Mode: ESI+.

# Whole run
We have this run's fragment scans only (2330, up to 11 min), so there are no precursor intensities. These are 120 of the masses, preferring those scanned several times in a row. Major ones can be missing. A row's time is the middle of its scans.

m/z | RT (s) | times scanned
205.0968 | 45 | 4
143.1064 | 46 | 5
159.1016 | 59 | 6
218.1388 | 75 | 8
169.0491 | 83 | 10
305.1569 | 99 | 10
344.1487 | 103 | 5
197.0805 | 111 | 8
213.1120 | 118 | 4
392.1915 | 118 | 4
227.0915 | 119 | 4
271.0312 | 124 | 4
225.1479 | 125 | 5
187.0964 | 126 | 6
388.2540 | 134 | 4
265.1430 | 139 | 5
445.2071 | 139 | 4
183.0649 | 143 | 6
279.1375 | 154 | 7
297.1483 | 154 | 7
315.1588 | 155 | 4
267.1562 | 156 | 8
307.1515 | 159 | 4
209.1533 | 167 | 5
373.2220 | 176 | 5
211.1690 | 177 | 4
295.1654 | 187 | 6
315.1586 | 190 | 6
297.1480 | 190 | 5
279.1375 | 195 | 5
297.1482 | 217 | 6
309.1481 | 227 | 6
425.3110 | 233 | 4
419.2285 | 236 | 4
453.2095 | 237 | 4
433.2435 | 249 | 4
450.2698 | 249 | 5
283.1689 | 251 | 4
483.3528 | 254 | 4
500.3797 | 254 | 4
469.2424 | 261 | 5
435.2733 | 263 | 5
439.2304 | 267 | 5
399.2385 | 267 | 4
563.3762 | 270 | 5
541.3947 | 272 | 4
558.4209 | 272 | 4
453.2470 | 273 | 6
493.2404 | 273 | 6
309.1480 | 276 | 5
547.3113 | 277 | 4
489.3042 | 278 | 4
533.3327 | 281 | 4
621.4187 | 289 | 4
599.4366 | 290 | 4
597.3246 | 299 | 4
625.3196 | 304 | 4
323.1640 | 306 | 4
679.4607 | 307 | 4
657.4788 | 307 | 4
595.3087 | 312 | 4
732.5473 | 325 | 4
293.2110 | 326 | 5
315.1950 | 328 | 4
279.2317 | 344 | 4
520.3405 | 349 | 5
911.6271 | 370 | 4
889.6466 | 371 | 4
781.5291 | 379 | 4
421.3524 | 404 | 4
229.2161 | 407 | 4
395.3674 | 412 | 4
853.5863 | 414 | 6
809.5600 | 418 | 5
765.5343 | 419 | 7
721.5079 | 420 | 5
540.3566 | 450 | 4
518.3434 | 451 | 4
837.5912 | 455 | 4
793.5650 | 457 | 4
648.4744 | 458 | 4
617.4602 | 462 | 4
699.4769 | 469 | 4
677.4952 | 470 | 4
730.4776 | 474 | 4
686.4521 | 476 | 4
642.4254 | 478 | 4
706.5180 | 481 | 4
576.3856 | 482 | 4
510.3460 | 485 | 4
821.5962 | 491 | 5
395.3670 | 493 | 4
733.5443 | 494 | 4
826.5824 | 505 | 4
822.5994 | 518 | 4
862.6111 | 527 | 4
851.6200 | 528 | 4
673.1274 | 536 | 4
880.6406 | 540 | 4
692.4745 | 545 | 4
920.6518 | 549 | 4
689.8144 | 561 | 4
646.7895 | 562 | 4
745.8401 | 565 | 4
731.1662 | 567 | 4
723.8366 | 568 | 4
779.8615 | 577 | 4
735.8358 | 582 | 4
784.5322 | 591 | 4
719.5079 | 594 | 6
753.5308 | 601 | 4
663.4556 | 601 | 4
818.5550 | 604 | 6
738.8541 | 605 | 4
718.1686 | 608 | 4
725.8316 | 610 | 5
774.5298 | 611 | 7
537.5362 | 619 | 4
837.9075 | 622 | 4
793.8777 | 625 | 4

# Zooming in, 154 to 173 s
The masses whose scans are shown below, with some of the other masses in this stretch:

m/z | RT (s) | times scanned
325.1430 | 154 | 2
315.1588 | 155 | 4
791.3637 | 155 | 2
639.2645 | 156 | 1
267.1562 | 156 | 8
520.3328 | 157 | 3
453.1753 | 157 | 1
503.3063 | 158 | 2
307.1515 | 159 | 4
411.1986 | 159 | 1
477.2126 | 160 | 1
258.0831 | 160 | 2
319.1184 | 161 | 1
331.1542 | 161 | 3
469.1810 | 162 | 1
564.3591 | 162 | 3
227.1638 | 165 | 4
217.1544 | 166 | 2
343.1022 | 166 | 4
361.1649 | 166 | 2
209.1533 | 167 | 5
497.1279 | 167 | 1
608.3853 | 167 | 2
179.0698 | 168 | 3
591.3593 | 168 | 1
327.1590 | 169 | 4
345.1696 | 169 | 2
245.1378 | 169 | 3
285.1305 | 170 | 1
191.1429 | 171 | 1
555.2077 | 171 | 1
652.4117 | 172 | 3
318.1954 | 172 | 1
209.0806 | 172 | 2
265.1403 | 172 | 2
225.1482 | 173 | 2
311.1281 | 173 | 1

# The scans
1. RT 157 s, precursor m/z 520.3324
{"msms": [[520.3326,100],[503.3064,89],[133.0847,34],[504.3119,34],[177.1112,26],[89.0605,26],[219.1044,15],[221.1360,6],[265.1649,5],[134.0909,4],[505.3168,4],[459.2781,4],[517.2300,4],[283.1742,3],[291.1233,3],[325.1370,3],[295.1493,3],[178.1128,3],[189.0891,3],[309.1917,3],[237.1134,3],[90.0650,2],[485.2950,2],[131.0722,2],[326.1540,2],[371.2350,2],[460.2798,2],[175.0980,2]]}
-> Likely undecaethylene glycol, OCCOCCOCCOCCOCCOCCOCCOCCOCCOCCOCCO (C22H46O12, [M+NH4]+). A better scan would help confirm this.
Ranked candidates for C22H46O12 [M+NH4]+: undecaethylene glycol, OCCOCCOCCOCCOCCOCCOCCOCCOCCOCCOCCO 85%; other 15%
Peaks: 133.0847 = C6H13O3+; 177.1112 = C8H17O4+; 219.1044 = C16H13N+•; 265.1649 = C12H25O6+; 459.2781 = C20H43O11+; 503.3064 = C22H47O12+; 520.3326 = C22H50NO12+ (precursor)

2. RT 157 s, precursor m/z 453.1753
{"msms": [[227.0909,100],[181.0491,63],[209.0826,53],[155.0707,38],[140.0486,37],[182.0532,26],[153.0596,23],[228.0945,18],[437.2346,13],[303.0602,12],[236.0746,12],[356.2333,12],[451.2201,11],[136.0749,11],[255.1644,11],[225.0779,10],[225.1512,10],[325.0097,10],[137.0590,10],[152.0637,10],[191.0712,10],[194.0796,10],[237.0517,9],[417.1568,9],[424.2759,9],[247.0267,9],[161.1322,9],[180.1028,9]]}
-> Best ion formula, uncertain: C22H29O10+. A better scan would help confirm this.

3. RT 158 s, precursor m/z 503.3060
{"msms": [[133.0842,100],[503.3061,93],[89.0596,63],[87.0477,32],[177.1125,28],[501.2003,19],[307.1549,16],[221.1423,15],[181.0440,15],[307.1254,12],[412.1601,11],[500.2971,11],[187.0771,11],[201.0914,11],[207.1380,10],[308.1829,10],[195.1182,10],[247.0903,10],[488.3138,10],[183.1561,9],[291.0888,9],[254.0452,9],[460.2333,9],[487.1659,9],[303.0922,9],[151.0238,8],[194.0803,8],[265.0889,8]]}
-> Comes out with scan 1, and together they fit one molecule, C22H46O12, as [M+NH4]+ there and [M+H]+ here. That would make the ion C22H47O12+.

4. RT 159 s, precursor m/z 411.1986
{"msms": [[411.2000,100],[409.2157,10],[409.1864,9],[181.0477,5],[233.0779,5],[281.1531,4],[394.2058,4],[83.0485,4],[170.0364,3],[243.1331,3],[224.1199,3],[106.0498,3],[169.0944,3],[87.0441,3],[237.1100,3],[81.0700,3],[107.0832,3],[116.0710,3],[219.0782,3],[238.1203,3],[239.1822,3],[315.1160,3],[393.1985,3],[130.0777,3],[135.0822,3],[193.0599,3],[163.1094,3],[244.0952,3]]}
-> By mass alone: 116.0710 C5H10NO2+, 106.0498 C3H8NO3+, 87.0441 C4H7O2+, 81.0700 C6H9+.

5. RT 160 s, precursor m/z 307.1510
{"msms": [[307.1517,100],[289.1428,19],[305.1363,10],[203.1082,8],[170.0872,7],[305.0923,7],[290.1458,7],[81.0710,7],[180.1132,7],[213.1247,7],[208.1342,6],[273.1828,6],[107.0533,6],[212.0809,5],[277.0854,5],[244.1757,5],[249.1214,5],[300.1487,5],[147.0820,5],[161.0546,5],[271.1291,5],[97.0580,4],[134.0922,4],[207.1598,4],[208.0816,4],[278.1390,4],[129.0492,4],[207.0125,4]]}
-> Best ion formula, uncertain: C15H24NaO5+. A better scan would help confirm this.

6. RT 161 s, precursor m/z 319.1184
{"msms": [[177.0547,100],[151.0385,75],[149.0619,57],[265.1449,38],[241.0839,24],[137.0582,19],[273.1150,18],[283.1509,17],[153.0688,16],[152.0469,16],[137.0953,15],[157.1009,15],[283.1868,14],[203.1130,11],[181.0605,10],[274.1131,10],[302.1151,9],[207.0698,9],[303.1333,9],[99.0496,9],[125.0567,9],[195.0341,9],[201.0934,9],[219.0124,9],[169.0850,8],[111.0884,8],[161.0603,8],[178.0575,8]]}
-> Best ion formula, uncertain: C17H19O6+.
Peaks: 137.0953 = C9H13O+; 151.0385 = C8H7O3+; 152.0469 = C8H8O3+•; 153.0688 = C12H9+; 157.1009 = C12H13+; 169.0850 = C9H13O3+; 177.0547 = C10H9O3+

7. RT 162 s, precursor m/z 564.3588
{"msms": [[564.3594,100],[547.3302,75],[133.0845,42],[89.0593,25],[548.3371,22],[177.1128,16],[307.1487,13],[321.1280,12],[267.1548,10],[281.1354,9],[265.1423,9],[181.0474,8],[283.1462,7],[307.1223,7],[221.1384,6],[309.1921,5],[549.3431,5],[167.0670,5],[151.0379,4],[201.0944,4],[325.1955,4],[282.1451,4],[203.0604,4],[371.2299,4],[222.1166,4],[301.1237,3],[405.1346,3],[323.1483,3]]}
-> Likely dodecaethylene glycol, OCCOCCOCCOCCOCCOCCOCCOCCOCCOCCOCCOCCO (C24H50O13, [M+NH4]+).

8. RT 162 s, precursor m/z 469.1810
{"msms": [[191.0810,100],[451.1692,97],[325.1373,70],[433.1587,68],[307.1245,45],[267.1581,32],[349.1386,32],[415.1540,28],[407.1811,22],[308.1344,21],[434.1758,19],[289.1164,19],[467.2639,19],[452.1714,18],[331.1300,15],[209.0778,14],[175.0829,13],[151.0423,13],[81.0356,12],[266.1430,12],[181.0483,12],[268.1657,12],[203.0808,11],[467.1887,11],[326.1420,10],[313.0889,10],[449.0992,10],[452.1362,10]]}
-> Best ion formula, uncertain: C24H30NaO8+. A better scan would help confirm this. Some main peaks are unassigned, so the spectrum may be mixed.

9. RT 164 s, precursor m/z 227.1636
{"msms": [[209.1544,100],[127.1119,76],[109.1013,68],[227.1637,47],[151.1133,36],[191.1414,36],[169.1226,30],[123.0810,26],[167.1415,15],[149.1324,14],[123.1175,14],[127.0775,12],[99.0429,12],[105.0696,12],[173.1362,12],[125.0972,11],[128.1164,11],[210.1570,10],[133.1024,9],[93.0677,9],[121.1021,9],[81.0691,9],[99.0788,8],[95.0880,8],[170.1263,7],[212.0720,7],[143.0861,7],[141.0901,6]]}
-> C13H23O3+; most likely C13H22O3 as [M+H]+. No structure assigned. A better scan would help confirm this.
Peaks: 81.0691 = C6H9+; 99.0429 = C5H7O2+; 105.0696 = C8H9+; 109.1013 = C8H13+; 123.0810 = C8H11O+; 123.1175 = C9H15+; 127.1119 = C8H15O+; 141.0901 = C8H13O2+; 143.0861 = C11H11+; 149.1324 = C11H17+; 169.1226 = C10H17O2+; 227.1637 = C13H23O3+ (precursor)

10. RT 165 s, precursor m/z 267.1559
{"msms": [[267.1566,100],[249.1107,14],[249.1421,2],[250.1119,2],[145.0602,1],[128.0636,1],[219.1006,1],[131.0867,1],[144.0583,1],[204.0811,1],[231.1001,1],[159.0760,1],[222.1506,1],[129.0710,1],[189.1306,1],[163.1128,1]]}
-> Best ion formula, uncertain: C13H24NaO4+. A better scan would help confirm this.

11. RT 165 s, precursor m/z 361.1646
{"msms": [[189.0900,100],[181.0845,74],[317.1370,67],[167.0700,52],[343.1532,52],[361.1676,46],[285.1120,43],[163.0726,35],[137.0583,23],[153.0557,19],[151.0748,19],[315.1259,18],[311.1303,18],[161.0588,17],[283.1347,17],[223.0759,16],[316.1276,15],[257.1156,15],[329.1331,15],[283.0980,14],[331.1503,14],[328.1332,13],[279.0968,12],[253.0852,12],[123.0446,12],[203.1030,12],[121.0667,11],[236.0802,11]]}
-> The ion is C20H25O6+. A better scan would help confirm this.

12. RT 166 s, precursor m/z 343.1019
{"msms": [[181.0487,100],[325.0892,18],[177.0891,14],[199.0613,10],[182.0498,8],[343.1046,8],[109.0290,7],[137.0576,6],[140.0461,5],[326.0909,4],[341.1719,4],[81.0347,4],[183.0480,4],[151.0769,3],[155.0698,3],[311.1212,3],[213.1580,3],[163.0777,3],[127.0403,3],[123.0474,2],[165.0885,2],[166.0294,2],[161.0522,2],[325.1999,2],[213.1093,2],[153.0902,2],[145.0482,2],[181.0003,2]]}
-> The ion is C15H19O9+. A better scan would help confirm this.
Peaks: 109.0290 = C6H5O2+; 181.0487 = C9H9O4+; 343.1046 = C15H19O9+ (precursor)

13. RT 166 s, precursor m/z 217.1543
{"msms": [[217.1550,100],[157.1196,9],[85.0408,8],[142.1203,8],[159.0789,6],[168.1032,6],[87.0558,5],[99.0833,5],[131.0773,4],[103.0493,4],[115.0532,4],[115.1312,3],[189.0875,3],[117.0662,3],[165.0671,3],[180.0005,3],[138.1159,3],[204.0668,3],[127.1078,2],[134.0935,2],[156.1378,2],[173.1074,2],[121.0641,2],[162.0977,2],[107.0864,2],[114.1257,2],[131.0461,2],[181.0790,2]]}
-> Best ion formula, uncertain: C10H21N2O3+. A better scan would help confirm this.

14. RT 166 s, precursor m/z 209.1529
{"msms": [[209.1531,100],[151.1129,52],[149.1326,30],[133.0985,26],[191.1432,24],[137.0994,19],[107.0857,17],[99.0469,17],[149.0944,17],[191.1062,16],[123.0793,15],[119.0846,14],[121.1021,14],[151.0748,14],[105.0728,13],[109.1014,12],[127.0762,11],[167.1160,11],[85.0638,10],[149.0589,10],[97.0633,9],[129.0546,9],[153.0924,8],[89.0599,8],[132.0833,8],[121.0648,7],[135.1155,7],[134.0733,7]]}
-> Best ion formula, uncertain: C13H21O2+.

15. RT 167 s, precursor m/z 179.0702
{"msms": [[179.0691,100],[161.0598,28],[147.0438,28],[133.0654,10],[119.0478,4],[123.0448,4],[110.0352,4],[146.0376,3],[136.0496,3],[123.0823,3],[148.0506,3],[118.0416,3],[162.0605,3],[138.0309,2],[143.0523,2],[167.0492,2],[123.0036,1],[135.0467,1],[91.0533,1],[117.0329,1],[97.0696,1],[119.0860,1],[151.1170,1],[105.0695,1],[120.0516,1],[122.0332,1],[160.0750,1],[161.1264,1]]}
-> [M+H]+ of C10H10O3; probably Coniferyl aldehyde, COc1cc(C=CC=O)ccc1O or a near isomer. Class: Phenols. A better scan would help confirm this.
Ranked candidates for C10H10O3 [M+H]+: Coniferyl aldehyde, COc1cc(C=CC=O)ccc1O 45%; 3-(3-hydroxy-4-methoxyphenyl)prop-2-enal, COc1ccc(C=CC=O)cc1O 7%; 3-(2-hydroxy-3-methoxyphenyl)prop-2-enal, COc1cccc(C=CC=O)c1O 4%; other 44%
Peaks: 91.0533 = C7H7+; 110.0352 = C6H6O2+•; 117.0329 = C8H5O+; 133.0654 = C9H9O+; 147.0438 = C9H7O2+; 161.0598 = C10H9O2+; 179.0691 = C10H11O3+ (precursor)

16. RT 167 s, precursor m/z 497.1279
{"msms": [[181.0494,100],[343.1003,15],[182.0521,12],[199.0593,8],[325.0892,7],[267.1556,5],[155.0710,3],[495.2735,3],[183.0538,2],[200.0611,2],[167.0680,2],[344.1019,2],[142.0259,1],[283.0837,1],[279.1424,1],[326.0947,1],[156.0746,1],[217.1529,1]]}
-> C22H25O13+; most likely C22H24O13 as [M+H]+. No structure assigned. Class: Tannins.
Ranked candidates for C22H24O13 [M+H]+: COc1cc(C(=O)OCC2OC(Oc3ccc(O)c(C(=O)O)c3)C(O)C(O)C2O)cc(OC)c1O 24%; other 76%
Peaks: 181.0494 = C9H9O4+; 199.0593 = C9H11O5+; 343.1003 = C15H19O9+

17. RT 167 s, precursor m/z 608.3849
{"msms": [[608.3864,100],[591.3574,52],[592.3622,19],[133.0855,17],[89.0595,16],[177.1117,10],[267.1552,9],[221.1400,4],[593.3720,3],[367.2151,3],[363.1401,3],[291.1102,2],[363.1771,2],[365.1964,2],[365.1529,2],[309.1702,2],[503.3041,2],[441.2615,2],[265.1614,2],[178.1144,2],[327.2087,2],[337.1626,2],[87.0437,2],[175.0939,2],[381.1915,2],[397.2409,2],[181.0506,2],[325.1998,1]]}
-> Likely HO-PEG13-OH, OCCOCCOCCOCCOCCOCCOCCOCCOCCOCCOCCOCCOCCO (C26H54O14, [M+NH4]+). Class: Organooxygen compounds.
Ranked candidates for C26H54O14 [M+NH4]+: HO-PEG13-OH, OCCOCCOCCOCCOCCOCCOCCOCCOCCOCCOCCOCCOCCO 84%; other 16%
Peaks: 89.0595 = C4H9O2+; 133.0855 = C6H13O3+; 177.1117 = C8H17O4+; 591.3574 = C26H55O14+; 608.3864 = C26H58NO14+ (precursor)

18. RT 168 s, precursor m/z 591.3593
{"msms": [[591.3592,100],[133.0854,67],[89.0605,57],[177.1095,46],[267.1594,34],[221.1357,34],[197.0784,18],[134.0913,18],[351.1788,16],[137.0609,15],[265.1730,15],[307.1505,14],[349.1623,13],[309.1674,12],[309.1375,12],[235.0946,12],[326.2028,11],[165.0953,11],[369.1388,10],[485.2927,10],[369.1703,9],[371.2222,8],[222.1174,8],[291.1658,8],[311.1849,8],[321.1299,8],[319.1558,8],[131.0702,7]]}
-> Appears at about the same time as scan 17, and the two masses fit one molecule, C26H54O14, as [M+NH4]+ there and [M+H]+ here. Likely HO-PEG13-OH, OCCOCCOCCOCCOCCOCCOCCOCCOCCOCCOCCOCCOCCO (C26H54O14, [M+H]+).

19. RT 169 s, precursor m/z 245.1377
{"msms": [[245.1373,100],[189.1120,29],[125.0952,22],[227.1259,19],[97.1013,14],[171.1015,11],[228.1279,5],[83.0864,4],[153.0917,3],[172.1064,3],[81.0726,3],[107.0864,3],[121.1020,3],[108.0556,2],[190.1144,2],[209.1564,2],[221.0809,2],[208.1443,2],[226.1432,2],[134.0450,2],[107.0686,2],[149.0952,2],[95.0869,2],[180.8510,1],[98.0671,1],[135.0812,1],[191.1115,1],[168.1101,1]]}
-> The ion is C12H21O5+. A better scan would help confirm this.
Peaks: 97.1013 = C7H13+; 125.0952 = C8H13O+; 149.0952 = C10H13O+; 171.1015 = C9H15O3+; 189.1120 = C9H17O4+; 245.1373 = C12H21O5+ (precursor)

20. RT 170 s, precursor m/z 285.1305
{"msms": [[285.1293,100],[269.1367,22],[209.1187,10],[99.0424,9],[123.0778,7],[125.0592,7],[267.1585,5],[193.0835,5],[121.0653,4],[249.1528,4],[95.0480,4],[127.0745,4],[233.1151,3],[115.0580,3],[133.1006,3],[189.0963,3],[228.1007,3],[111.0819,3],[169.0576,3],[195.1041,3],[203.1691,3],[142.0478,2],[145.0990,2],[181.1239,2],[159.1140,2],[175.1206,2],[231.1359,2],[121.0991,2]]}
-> Best ion formula, uncertain: C12H22NaO6+.

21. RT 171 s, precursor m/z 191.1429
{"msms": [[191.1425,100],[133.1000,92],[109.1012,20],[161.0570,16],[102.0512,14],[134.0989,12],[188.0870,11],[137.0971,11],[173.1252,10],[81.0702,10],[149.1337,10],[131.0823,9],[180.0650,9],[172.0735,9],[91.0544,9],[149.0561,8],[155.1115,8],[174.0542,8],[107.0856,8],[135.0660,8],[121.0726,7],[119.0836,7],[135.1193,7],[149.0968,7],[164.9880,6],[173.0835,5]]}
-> Best ion formula, uncertain: C13H19O+.
Ranked candidates: 4-(2,3,3-trimethylcyclohexa-1,5-dien-1-yl)but-3-en-2-one, CC(=O)C=CC1=C(C)C(C)(C)CC=C1 as [M+H]+ 5%; CC(=O)C=CC12OC1(C)CCCC2(C)C as [M+H-H2O]+ 5%; 3-(4-Isopropylphenyl)isobutyraldehyde, CC(C=O)Cc1ccc(C(C)C)cc1 as [M+H]+ 5%; 4-(4,6,6-trimethylcyclohexa-1,3-dien-1-yl)but-3-en-2-one, CC(=O)C=CC1=CC=C(C)CC1(C)C as [M+H]+ 4%; other 81%
Peaks: 81.0702 = C6H9+; 91.0544 = C7H7+; 107.0856 = C8H11+; 109.1012 = C8H13+; 133.1000 = C10H13+; 191.1425 = C13H19O+ (precursor)

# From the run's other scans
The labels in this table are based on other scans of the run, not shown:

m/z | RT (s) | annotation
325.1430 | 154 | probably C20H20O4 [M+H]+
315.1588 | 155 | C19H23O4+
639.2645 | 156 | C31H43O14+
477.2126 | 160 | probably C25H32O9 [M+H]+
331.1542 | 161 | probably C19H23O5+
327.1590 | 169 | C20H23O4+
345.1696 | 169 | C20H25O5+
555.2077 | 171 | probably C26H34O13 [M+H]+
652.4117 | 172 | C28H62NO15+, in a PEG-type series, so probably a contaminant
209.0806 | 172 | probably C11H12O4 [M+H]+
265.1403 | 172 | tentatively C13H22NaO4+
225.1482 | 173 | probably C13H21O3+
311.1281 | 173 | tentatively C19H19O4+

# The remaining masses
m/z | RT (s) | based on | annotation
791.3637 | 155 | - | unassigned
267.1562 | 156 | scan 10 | tentatively C13H24NaO4+
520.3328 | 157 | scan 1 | likely undecaethylene glycol, C22H46O12 [M+NH4]+, usually a lab contaminant
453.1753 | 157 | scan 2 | tentatively C22H29O10+
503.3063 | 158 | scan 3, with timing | probably [M+H]+ of the molecule that gives 520.3328 (likely undecaethylene glycol), usually a lab contaminant
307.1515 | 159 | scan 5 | tentatively C15H24NaO5+
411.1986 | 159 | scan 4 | unassigned
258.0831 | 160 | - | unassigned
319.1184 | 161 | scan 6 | tentatively C17H19O6+
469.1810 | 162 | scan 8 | tentatively C24H30NaO8+ (the spectrum may be mixed)
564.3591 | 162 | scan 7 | likely dodecaethylene glycol, C24H50O13 [M+NH4]+, usually a lab contaminant
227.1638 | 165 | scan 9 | probably C13H22O3 [M+H]+
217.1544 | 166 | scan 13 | tentatively C10H21N2O3+
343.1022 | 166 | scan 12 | probably C15H19O9+
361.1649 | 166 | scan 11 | probably C20H25O6+
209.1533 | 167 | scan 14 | tentatively C13H21O2+
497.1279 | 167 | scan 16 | probably C22H24O13 [M+H]+
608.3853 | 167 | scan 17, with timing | probably [M+NH4]+ of the molecule that gives 591.3593 (likely HO-PEG13-OH), usually a lab contaminant
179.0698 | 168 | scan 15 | likely Coniferyl aldehyde or an isomer, C10H10O3 [M+H]+
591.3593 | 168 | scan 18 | likely HO-PEG13-OH, C26H54O14 [M+H]+, usually a lab contaminant
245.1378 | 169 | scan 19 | probably C12H21O5+
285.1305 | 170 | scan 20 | tentatively C12H22NaO6+
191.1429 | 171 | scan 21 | tentatively C13H19O+
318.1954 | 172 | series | likely a PEG-type polymer or detergent, in a series with steps of C2H4O

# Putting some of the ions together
- At 157 s, 2 masses probably come from one molecule, likely undecaethylene glycol (C22H46O12), usually a lab contaminant: 520.3328 [M+NH4]+ and 503.3063 [M+H]+.
- At 168 s, 2 masses probably come from one molecule, likely HO-PEG13-OH (C26H54O14), usually a lab contaminant: 591.3593 [M+H]+ and 608.3853 [M+NH4]+.